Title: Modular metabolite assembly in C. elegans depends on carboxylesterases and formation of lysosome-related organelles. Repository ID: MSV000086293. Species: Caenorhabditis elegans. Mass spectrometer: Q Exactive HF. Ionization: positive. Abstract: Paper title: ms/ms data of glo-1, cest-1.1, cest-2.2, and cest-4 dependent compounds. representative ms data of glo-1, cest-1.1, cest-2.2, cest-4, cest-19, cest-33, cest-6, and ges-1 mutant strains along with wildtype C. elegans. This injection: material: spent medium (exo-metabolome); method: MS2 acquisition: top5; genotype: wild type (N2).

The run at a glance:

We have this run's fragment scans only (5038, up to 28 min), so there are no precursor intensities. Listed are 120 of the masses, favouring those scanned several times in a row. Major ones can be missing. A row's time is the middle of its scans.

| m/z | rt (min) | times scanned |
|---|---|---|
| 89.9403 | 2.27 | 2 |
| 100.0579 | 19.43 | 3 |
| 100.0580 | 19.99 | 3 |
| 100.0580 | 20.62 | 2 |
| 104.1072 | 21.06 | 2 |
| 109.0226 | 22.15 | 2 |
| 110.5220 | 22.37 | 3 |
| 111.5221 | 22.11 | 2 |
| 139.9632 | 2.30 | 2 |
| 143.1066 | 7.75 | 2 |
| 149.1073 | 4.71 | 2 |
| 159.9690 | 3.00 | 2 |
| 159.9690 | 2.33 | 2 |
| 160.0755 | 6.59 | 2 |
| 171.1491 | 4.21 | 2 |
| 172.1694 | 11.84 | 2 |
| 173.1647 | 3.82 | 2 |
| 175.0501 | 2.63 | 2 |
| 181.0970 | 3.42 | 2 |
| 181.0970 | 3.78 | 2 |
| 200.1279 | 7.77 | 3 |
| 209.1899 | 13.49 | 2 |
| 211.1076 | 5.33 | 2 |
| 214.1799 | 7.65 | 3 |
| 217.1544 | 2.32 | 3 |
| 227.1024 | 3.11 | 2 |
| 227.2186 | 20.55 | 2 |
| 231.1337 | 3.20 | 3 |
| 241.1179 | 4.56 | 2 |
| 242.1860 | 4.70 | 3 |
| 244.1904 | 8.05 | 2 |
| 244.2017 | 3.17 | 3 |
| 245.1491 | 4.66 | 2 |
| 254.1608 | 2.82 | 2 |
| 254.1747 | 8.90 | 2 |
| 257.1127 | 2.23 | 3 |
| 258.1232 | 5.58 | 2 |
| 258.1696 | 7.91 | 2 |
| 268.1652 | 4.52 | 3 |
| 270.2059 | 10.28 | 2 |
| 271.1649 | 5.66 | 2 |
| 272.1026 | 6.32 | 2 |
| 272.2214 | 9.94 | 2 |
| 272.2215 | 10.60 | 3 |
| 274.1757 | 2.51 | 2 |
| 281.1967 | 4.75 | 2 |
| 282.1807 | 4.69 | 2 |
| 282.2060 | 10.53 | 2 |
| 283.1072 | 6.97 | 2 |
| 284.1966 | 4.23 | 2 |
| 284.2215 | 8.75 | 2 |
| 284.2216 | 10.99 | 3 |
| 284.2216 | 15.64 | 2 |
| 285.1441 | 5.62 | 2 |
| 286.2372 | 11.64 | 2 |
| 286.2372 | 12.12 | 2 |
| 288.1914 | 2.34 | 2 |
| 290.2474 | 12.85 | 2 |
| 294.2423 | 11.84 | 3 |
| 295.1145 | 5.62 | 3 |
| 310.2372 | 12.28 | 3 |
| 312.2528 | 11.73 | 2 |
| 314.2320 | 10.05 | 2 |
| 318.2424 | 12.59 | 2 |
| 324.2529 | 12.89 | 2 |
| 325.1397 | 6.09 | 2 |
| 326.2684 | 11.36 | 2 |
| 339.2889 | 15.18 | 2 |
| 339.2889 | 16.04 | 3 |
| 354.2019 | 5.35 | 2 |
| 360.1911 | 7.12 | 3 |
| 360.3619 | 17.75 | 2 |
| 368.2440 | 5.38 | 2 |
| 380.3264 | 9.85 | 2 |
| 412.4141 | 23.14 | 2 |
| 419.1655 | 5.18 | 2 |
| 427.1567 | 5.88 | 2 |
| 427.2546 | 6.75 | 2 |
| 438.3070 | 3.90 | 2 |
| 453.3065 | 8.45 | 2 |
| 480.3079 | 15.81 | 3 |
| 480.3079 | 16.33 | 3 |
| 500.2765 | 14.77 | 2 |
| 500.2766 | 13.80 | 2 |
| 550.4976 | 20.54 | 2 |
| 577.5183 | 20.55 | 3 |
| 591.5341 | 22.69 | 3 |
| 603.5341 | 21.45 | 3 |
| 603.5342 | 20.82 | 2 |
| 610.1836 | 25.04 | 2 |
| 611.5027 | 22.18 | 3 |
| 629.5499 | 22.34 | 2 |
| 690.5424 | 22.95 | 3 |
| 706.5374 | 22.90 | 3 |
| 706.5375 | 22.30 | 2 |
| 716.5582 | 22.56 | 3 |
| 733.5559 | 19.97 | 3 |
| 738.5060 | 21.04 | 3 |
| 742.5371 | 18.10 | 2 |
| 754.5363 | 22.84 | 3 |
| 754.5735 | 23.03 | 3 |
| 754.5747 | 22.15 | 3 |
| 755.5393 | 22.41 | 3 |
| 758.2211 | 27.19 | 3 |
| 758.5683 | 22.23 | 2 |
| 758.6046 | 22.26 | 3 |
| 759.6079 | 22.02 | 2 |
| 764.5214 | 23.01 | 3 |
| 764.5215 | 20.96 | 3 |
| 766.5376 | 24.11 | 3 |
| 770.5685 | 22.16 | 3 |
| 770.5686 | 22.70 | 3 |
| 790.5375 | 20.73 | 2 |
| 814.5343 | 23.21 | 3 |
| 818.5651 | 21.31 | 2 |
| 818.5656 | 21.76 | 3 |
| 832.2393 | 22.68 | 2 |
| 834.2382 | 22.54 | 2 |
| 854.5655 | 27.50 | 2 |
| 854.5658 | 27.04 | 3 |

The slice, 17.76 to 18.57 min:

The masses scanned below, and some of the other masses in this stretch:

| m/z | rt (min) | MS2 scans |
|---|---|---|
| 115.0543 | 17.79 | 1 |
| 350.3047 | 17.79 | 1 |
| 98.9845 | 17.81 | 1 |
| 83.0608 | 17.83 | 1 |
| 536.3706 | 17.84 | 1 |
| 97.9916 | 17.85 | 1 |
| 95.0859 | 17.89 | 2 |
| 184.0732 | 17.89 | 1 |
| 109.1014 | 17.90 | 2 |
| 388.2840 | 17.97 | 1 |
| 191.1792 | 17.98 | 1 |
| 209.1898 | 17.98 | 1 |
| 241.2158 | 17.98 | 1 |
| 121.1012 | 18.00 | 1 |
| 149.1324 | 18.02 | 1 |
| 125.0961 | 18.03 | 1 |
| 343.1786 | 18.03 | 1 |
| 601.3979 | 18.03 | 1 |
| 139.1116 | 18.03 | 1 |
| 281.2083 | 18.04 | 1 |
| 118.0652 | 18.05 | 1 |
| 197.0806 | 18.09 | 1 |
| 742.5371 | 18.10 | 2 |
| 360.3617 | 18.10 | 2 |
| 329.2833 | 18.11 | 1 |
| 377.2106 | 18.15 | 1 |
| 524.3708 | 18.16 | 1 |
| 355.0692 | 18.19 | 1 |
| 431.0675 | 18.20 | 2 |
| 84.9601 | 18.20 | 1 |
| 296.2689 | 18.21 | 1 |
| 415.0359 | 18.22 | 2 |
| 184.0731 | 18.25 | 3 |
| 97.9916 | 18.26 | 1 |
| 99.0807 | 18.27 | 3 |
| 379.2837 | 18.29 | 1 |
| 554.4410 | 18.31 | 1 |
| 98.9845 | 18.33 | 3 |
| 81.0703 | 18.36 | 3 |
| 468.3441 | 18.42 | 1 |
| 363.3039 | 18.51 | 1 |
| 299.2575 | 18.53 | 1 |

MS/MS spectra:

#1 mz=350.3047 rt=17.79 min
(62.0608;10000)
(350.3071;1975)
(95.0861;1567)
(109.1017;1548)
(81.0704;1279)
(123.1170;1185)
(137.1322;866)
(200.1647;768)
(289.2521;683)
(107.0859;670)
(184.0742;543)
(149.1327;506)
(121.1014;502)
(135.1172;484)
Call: NAE 20:3, C22H39NO2, [M+H]+; N-acylethanolamine by its class-specific fragments. The chain is known only by its carbons and double bonds.
Annotated peaks: 62.0608 C2H8NO+; 81.0704 C6H9+; 95.0861 C7H11+; 107.0859 C8H11+; 109.1017 C8H13+; 121.1014 C9H13+; 123.1170 C9H15+; 135.1172 C10H15+; 137.1322 C10H17+; 149.1327 C11H17+; 200.1647 C11H22NO2+; 350.3071 precursor

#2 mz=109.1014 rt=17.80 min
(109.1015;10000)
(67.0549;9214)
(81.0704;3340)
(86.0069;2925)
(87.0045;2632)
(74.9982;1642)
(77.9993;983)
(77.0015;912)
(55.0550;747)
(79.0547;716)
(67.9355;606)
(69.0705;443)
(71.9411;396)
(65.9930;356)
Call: The ion is C8H13+. (p = 1.00).
Annotated peaks: 55.0550 C4H7+ (loss of C4H6); 67.0549 C5H7+ (loss of C3H6); 69.0705 C5H9+ (loss of C3H4); 79.0547 C6H7+ (loss of C2H6); 81.0704 C6H9+ (loss of C2H4); 109.1015 precursor

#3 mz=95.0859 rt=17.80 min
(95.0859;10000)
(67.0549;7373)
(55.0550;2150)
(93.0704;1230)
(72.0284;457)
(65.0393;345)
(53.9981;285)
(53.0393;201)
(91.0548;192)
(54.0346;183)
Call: The ion is C7H11+. (p = 1.00).
Annotated peaks: 55.0550 C4H7+ (loss of C3H4); 65.0393 C5H5+ (loss of C2H6); 67.0549 C5H7+ (loss of C2H4); 95.0859 precursor
Structure candidates for C7H12O [M+H-H2O]+, most likely first: 2E,4Z-Heptadien-1-ol, CCC=CC=CCO, p=13%; not listed, p=87%

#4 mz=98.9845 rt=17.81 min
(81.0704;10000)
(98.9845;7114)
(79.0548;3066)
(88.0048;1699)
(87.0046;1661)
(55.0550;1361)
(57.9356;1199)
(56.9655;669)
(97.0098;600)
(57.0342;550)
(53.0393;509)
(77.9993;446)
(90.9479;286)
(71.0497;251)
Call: Ion formula probably H4O4P+. Possibly formed in the source. Some main peaks are unassigned, so the spectrum may be mixed.

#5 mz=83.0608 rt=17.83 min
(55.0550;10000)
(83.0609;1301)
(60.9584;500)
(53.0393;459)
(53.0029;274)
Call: The ion is C4H7N2+.

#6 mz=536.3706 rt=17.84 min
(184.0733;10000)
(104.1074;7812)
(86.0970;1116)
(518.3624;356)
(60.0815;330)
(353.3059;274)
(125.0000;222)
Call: lysophosphatidylcholine; LPC 19:1; C27H54NO7P; [M+H]+. Double-bond position and branching are not determined.
Annotated peaks: 86.0970 C5H12N+; 104.1074 C5H14NO+; 184.0733 C5H15NO4P+

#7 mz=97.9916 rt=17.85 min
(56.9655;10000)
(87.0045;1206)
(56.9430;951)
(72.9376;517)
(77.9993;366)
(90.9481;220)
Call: Reads as inorganic or metal-containing ion. This scan alone may not settle the call. (p = 0.75)

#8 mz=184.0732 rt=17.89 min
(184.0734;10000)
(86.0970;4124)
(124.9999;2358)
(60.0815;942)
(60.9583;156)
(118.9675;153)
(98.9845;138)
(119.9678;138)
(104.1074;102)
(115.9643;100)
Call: The ion is C5H15NO4P+. (p = 1.00).
Annotated peaks: 60.0815 C3H10N+; 86.0970 C5H12N+ (loss of H3PO4); 124.9999 C2H6O4P+ (loss of C3H9N); 184.0734 precursor

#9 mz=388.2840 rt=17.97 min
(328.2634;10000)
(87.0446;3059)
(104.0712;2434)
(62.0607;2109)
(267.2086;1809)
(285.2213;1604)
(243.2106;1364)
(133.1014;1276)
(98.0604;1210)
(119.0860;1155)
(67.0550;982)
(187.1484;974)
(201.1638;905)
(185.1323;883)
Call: The ion is C24H38NO3+. (p = 1.00).
Annotated peaks: 62.0607 C2H8NO+; 67.0550 C5H7+; 87.0446 C4H7O2+; 98.0604 C5H8NO+; 104.0712 C4H10NO2+; 119.0860 C9H11+; 133.1014 C10H13+; 185.1323 C14H17+; 187.1484 C14H19+; 201.1638 C15H21+; 243.2106 C18H27+; 285.2213 C20H29O+; 328.2634 C22H34NO+ (loss of C2H4O2)

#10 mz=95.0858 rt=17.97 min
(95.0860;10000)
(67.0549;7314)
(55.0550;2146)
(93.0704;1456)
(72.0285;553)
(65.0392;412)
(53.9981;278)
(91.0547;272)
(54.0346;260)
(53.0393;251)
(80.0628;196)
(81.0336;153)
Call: The ion is C7H11+. (p = 1.00).
Annotated peaks: 55.0550 C4H7+ (loss of C3H4); 65.0392 C5H5+ (loss of C2H6); 67.0549 C5H7+ (loss of C2H4); 95.0860 precursor

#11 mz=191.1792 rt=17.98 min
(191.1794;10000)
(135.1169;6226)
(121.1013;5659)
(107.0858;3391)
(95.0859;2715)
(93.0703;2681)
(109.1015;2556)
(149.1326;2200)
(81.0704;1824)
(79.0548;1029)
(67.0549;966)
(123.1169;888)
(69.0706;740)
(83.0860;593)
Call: The ion is C14H23+. (p = 1.00).
Annotated peaks: 67.0549 C5H7+; 69.0706 C5H9+; 79.0548 C6H7+; 81.0704 C6H9+; 83.0860 C6H11+; 93.0703 C7H9+ (loss of C7H14); 95.0859 C7H11+ (loss of C7H12); 107.0858 C8H11+ (loss of C6H12); 109.1015 C8H13+ (loss of C6H10); 121.1013 C9H13+ (loss of C5H10); 123.1169 C9H15+ (loss of C5H8); 135.1169 C10H15+ (loss of C4H8); 149.1326 C11H17+ (loss of C3H6); 191.1794 precursor

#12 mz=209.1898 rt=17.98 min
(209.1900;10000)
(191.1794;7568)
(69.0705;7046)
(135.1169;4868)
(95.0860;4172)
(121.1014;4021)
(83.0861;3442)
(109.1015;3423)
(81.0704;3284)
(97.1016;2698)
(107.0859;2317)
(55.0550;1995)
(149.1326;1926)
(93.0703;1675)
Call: The ion is C14H25O+. (p = 1.00). Class: Fatty Acyls.
Annotated peaks: 55.0550 C4H7+; 69.0705 C5H9+; 81.0704 C6H9+; 83.0861 C6H11+; 93.0703 C7H9+; 95.0860 C7H11+; 97.1016 C7H13+; 107.0859 C8H11+; 109.1015 C8H13+; 121.1014 C9H13+ (loss of C5H12O); 135.1169 C10H15+ (loss of C4H10O); 149.1326 C11H17+ (loss of C3H8O); 191.1794 C14H23+ (loss of H2O); 209.1900 precursor

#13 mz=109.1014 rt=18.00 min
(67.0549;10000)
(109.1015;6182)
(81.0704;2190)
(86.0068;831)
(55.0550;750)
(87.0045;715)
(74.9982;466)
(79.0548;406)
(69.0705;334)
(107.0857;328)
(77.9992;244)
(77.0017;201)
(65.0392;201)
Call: The ion is C8H13+. Possibly formed in the source. (p = 1.00).
Annotated peaks: 55.0550 C4H7+ (loss of C4H6); 67.0549 C5H7+ (loss of C3H6); 79.0548 C6H7+ (loss of C2H6); 81.0704 C6H9+ (loss of C2H4); 109.1015 precursor

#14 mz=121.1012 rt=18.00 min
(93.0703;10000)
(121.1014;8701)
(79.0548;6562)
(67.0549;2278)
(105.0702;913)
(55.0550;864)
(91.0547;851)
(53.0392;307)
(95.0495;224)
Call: The ion is C9H13+. (p = 1.00).
Annotated peaks: 55.0550 C4H7+ (loss of C5H6); 67.0549 C5H7+ (loss of C4H6); 79.0548 C6H7+ (loss of C3H6); 91.0547 C7H7+ (loss of C2H6); 93.0703 C7H9+ (loss of C2H4); 105.0702 C8H9+ (loss of CH4); 121.1014 precursor

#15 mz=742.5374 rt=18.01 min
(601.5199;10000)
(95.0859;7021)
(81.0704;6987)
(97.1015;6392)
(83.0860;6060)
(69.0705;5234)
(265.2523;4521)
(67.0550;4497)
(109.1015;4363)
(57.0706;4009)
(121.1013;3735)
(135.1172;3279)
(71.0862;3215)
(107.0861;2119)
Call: The ion is C41H77NO8P+. (p = 0.99). Class: Glycerophospholipids.
Annotated peaks: 57.0706 C4H9+; 67.0550 C5H7+; 69.0705 C5H9+; 71.0862 C5H11+; 81.0704 C6H9+; 83.0860 C6H11+; 95.0859 C7H11+; 97.1015 C7H13+; 107.0861 C8H11+; 109.1015 C8H13+; 121.1013 C9H13+; 135.1172 C10H15+; 601.5199 C39H69O4+

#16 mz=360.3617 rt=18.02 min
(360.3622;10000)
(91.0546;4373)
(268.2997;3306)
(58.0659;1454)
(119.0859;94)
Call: Likely Cetalkonium, CCCCCCCCCCCCCCCC[N+](C)(C)Cc1ccccc1 or a close isomer (C25H46N, [M]+). (p = 0.81). Class: Benzene and substituted derivatives.
Annotated peaks: 58.0659 C3H8N+; 91.0546 C7H7+; 360.3622 precursor

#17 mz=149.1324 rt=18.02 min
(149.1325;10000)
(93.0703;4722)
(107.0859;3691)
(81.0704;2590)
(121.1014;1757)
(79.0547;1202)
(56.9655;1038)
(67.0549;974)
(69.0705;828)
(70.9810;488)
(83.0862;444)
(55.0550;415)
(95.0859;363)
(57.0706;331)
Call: The ion is C11H17+. (p = 1.00).
Annotated peaks: 55.0550 C4H7+ (loss of C7H10); 57.0706 C4H9+ (loss of C7H8); 67.0549 C5H7+ (loss of C6H10); 69.0705 C5H9+ (loss of C6H8); 79.0547 C6H7+ (loss of C5H10); 81.0704 C6H9+ (loss of C5H8); 83.0862 C6H11+ (loss of C5H6); 93.0703 C7H9+ (loss of C4H8); 95.0859 C7H11+ (loss of C4H6); 107.0859 C8H11+ (loss of C3H6); 121.1014 C9H13+ (loss of C2H4); 149.1325 precursor

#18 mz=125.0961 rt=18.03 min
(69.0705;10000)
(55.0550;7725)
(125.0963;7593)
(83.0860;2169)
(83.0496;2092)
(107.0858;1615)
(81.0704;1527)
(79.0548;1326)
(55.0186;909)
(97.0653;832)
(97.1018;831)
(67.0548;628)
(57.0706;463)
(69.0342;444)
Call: The ion is C8H13O+. (p = 1.00).
Annotated peaks: 55.0186 C3H3O+ (loss of C5H10); 55.0550 C4H7+ (loss of C4H6O); 57.0706 C4H9+ (loss of C4H4O); 67.0548 C5H7+ (loss of C3H6O); 69.0342 C4H5O+ (loss of C4H8); 69.0705 C5H9+ (loss of C3H4O); 79.0548 C6H7+ (loss of C2H6O); 81.0704 C6H9+ (loss of C2H4O); 83.0496 C5H7O+ (loss of C3H6); 83.0860 C6H11+ (loss of C2H2O); 97.0653 C6H9O+ (loss of C2H4); 97.1018 C7H13+ (loss of CO); 107.0858 C8H11+ (loss of H2O); 125.0963 precursor

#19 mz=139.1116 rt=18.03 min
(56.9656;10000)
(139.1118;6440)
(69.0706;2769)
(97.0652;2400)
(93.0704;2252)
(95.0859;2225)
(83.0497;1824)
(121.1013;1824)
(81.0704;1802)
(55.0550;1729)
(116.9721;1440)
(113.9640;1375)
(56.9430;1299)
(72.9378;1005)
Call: The ion is C9H15O+. (p = 1.00).
Annotated peaks: 55.0550 C4H7+ (loss of C5H8O); 69.0706 C5H9+ (loss of C4H6O); 81.0704 C6H9+ (loss of C3H6O); 83.0497 C5H7O+ (loss of C4H8); 93.0704 C7H9+ (loss of C2H6O); 95.0859 C7H11+ (loss of C2H4O); 97.0652 C6H9O+ (loss of C3H6); 121.1013 C9H13+ (loss of H2O); 139.1118 precursor
Structure candidates, most likely first: Trans,cis-2,6-Nonadienal, CCC=CCCC=CC=O as [M+H]+, p=5%; 4-Hydroxynonenal, CCCCCC(O)C=CC=O as [M+H-H2O]+, p=5%; 2-prop-2-enylcyclohexan-1-one, C=CCC1CCCCC1=O as [M+H]+, p=3%; not listed, p=87%

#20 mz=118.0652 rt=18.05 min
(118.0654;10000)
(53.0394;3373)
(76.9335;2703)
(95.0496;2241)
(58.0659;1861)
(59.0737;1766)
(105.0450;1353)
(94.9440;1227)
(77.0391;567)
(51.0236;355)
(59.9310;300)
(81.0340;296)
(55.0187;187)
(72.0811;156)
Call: The ion is C8H8N+.

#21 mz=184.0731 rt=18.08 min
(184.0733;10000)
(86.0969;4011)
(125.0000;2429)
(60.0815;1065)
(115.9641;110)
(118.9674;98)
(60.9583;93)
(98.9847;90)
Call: Best structure, with high confidence: Phosphocholine, C[N+](C)(C)CCOP(=O)([O-])O (C5H15NO4P, [M]+). (p = 0.96).
Annotated peaks: 60.0815 C3H10N+ protonated trimethylamine; 86.0969 C5H12N+ (loss of H3PO4); 125.0000 C2H6O4P+ (loss of C3H9N); 184.0733 precursor
Structure candidates for C5H14NO4P [M]+, most likely first: Phosphocholine, C[N+](C)(C)CCOP(=O)([O-])O, p=96%; not listed, p=4%

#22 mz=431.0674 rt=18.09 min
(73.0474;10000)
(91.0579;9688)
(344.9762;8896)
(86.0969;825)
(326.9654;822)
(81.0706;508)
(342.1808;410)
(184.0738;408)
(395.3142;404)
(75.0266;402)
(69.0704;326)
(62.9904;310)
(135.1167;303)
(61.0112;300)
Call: Fragments with one fitting formula: 86.0969 C5H12N+, 81.0706 C6H9+.

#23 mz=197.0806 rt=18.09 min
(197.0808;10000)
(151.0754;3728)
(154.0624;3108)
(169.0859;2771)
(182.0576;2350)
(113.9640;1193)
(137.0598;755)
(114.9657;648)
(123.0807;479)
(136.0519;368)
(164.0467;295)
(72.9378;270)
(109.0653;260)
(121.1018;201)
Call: Likely formula C10H12O4 ([M+H]+, ion C10H13O4+). (p = 0.97).
Annotated peaks: 109.0653 C7H9O+ (loss of C3H4O3); 123.0807 C8H11O+ (loss of C2H2O3); 137.0598 C8H9O2+ (loss of C2H4O2); 151.0754 C9H11O2+ (loss of CH2O2); 154.0624 C8H10O3+•; 169.0859 C9H13O3+ (loss of CO); 182.0576 C9H10O4+•; 197.0808 precursor
Structure candidates for C10H12O4 [M+H]+, most likely first: 2,6-dimethoxy-3,5-dimethylcyclohexa-2,5-diene-1,4-dione, COC1=C(C)C(=O)C(C)=C(OC)C1=O, p=7%; Aurantiogliocladin, COC1=C(OC)C(=O)C(C)=C(C)C1=O, p=5%; 4,5-dimethoxy-3,6-dimethylcyclohexa-3,5-diene-1,2-dione, COC1=C(C)C(=O)C(=O)C(C)=C1OC, p=4%; not listed, p=84%

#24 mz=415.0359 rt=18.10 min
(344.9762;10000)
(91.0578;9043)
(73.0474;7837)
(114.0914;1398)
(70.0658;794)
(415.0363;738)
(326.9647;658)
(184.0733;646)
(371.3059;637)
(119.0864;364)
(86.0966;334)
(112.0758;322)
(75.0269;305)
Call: Fragments with one fitting formula: 114.0914 C6H12NO+, 70.0658 C4H8N+.

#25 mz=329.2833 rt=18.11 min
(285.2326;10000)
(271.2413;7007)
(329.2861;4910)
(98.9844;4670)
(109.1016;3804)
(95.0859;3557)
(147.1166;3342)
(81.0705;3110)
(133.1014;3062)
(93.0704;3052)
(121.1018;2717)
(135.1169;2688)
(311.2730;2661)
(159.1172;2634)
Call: The ion is C23H37O+. (p = 0.99).
Annotated peaks: 81.0705 C6H9+; 93.0704 C7H9+; 95.0859 C7H11+; 109.1016 C8H13+; 121.1018 C9H13+; 133.1014 C10H13+; 135.1169 C10H15+; 147.1166 C11H15+; 159.1172 C12H15+; 329.2861 precursor

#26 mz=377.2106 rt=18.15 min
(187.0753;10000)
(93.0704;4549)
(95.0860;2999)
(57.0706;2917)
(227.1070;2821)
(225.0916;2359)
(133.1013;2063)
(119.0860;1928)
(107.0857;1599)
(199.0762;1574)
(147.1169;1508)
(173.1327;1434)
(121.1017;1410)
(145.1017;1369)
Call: Ion formula probably C25H29O3+. (p = 0.78).
Annotated peaks: 57.0706 C4H9+; 93.0704 C7H9+; 95.0860 C7H11+; 107.0857 C8H11+; 119.0860 C9H11+; 121.1017 C9H13+; 133.1013 C10H13+; 145.1017 C11H13+; 147.1169 C11H15+; 173.1327 C13H17+; 187.0753 C12H11O2+; 199.0762 C13H11O2+; 225.0916 C15H13O2+; 227.1070 C15H15O2+

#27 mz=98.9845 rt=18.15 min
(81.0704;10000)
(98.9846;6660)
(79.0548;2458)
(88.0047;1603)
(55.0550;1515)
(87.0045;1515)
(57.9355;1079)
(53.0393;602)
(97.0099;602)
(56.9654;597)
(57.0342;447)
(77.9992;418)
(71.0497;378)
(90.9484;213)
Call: Ion formula probably H4O4P+. Possibly formed in the source. Some main peaks are unassigned, so the spectrum may be mixed.

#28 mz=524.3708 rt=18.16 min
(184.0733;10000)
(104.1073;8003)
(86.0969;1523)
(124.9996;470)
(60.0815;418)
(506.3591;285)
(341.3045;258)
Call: Level 3: LPC 18:0 | C26H54NO7P | [M+H]+.
Annotated peaks: 60.0815 C3H10N+; 86.0969 C5H12N+; 104.1073 C5H14NO+; 124.9996 C2H6O4P+; 184.0733 C5H15NO4P+

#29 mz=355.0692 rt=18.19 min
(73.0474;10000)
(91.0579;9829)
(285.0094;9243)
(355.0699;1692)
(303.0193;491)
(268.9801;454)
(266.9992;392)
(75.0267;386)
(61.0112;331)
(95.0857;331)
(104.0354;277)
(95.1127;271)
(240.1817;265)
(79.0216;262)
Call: Reads as siloxane background ion. (p = 0.95)

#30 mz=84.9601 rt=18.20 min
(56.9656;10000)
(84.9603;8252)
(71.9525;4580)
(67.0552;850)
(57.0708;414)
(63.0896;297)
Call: Reads as inorganic or metal-containing ion. (p = 0.80)

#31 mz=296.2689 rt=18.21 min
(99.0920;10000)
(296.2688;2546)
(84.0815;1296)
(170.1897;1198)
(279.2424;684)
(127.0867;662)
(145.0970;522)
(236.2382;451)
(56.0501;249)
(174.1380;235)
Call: Level 4: C17H33N3O | [M+H]+.
Annotated peaks: 84.0815 C5H10N+; 99.0920 C5H11N2+; 127.0867 C6H11N2O+; 236.2382 C16H30N+ (loss of CH4N2O); 296.2688 precursor

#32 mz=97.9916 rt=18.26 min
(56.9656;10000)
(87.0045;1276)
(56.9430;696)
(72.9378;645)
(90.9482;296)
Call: Reads as inorganic or metal-containing ion. (p = 0.80)

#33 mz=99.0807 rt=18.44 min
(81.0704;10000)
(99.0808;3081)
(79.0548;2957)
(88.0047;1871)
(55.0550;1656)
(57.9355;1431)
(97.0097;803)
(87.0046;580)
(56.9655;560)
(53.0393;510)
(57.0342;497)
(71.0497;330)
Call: Likely formula C6H10O ([M+H]+, ion C6H11O+). (p = 0.79).
Annotated peaks: 53.0393 C4H5+ (loss of C2H6O); 55.0550 C4H7+ (loss of C2H4O); 57.0342 C3H5O+ (loss of C3H6); 81.0704 C6H9+ (loss of H2O); 99.0808 precursor
Structure candidates for C6H10O [M+H]+, most likely first: Cyclohexanone, O=C1CCCCC1, p=10%; not listed, p=90%

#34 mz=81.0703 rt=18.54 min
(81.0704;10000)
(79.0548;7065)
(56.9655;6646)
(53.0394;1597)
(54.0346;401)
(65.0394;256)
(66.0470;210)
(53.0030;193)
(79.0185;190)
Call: Mass differences fit C2H4 to 53.0394. Fragments with one fitting formula: 79.0548 C6H7+.

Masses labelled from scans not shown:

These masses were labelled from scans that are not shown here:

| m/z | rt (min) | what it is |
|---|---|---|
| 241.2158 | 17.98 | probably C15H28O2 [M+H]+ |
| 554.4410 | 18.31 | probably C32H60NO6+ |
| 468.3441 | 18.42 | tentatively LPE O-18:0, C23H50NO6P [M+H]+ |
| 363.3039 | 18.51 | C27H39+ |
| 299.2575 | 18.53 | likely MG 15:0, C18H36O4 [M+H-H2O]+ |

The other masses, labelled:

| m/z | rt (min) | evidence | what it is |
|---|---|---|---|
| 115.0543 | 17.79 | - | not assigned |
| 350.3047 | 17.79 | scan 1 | NAE 20:3, C22H39NO2 [M+H]+ |
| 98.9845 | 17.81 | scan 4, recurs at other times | tentatively H4O4P+ (the spectrum may be mixed) (perhaps background, or a peak's tail) |
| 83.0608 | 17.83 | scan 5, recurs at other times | probably C4H7N2+ (perhaps background, or a peak's tail) |
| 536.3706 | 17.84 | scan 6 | LPC 19:1, C27H54NO7P [M+H]+ |
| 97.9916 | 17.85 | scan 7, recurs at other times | probably an inorganic or metal-containing ion (perhaps background, or a peak's tail) |
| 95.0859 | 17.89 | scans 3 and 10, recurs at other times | C7H11+ (perhaps background, or a peak's tail) |
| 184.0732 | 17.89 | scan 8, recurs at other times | C5H15NO4P+ (perhaps background, or a peak's tail) |
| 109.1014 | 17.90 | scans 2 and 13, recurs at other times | C8H13+ (perhaps background, or a peak's tail) |
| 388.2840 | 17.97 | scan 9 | C24H38NO3+ |
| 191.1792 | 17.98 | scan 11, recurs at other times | C14H23+ (perhaps background, or a peak's tail) |
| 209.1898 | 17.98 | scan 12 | C14H25O+ |
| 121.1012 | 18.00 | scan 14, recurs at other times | C9H13+ (perhaps background, or a peak's tail) |
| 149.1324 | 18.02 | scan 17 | C11H17+ |
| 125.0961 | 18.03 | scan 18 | C8H13O+ |
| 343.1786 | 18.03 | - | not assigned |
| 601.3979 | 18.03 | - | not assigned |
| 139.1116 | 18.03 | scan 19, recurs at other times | C9H15O+ (perhaps background, or a peak's tail) |
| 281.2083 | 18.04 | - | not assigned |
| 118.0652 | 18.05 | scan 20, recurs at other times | probably C8H8N+ (perhaps background, or a peak's tail) |
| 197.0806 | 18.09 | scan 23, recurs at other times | probably C10H12O4 [M+H]+ (perhaps background, or a peak's tail) |
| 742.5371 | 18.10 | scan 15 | C41H77NO8P+ |
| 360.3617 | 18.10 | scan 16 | likely Cetalkonium or an isomer, C25H46N [M]+, usually a lab contaminant |
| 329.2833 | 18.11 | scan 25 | C23H37O+ |
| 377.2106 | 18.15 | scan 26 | tentatively C25H29O3+ |
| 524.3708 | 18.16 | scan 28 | LPC 18:0, C26H54NO7P [M+H]+ |
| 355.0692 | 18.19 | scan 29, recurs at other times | probably a siloxane background ion (perhaps background, or a peak's tail) |
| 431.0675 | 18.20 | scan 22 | not assigned |
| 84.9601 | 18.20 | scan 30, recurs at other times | probably an inorganic or metal-containing ion (perhaps background, or a peak's tail) |
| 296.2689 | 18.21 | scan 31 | probably C17H33N3O [M+H]+ |
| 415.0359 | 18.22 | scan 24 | not assigned |
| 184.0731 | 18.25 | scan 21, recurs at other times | Phosphocholine, C5H15NO4P [M]+ (perhaps background, or a peak's tail) |
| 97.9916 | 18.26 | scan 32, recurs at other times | probably an inorganic or metal-containing ion (perhaps background, or a peak's tail) |
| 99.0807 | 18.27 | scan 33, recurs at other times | probably C6H10O [M+H]+ (perhaps background, or a peak's tail) |
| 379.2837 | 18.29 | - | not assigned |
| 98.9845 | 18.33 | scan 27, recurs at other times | tentatively H4O4P+ (the spectrum may be mixed) (perhaps background, or a peak's tail) |
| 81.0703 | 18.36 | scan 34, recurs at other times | not assigned (perhaps background, or a peak's tail) |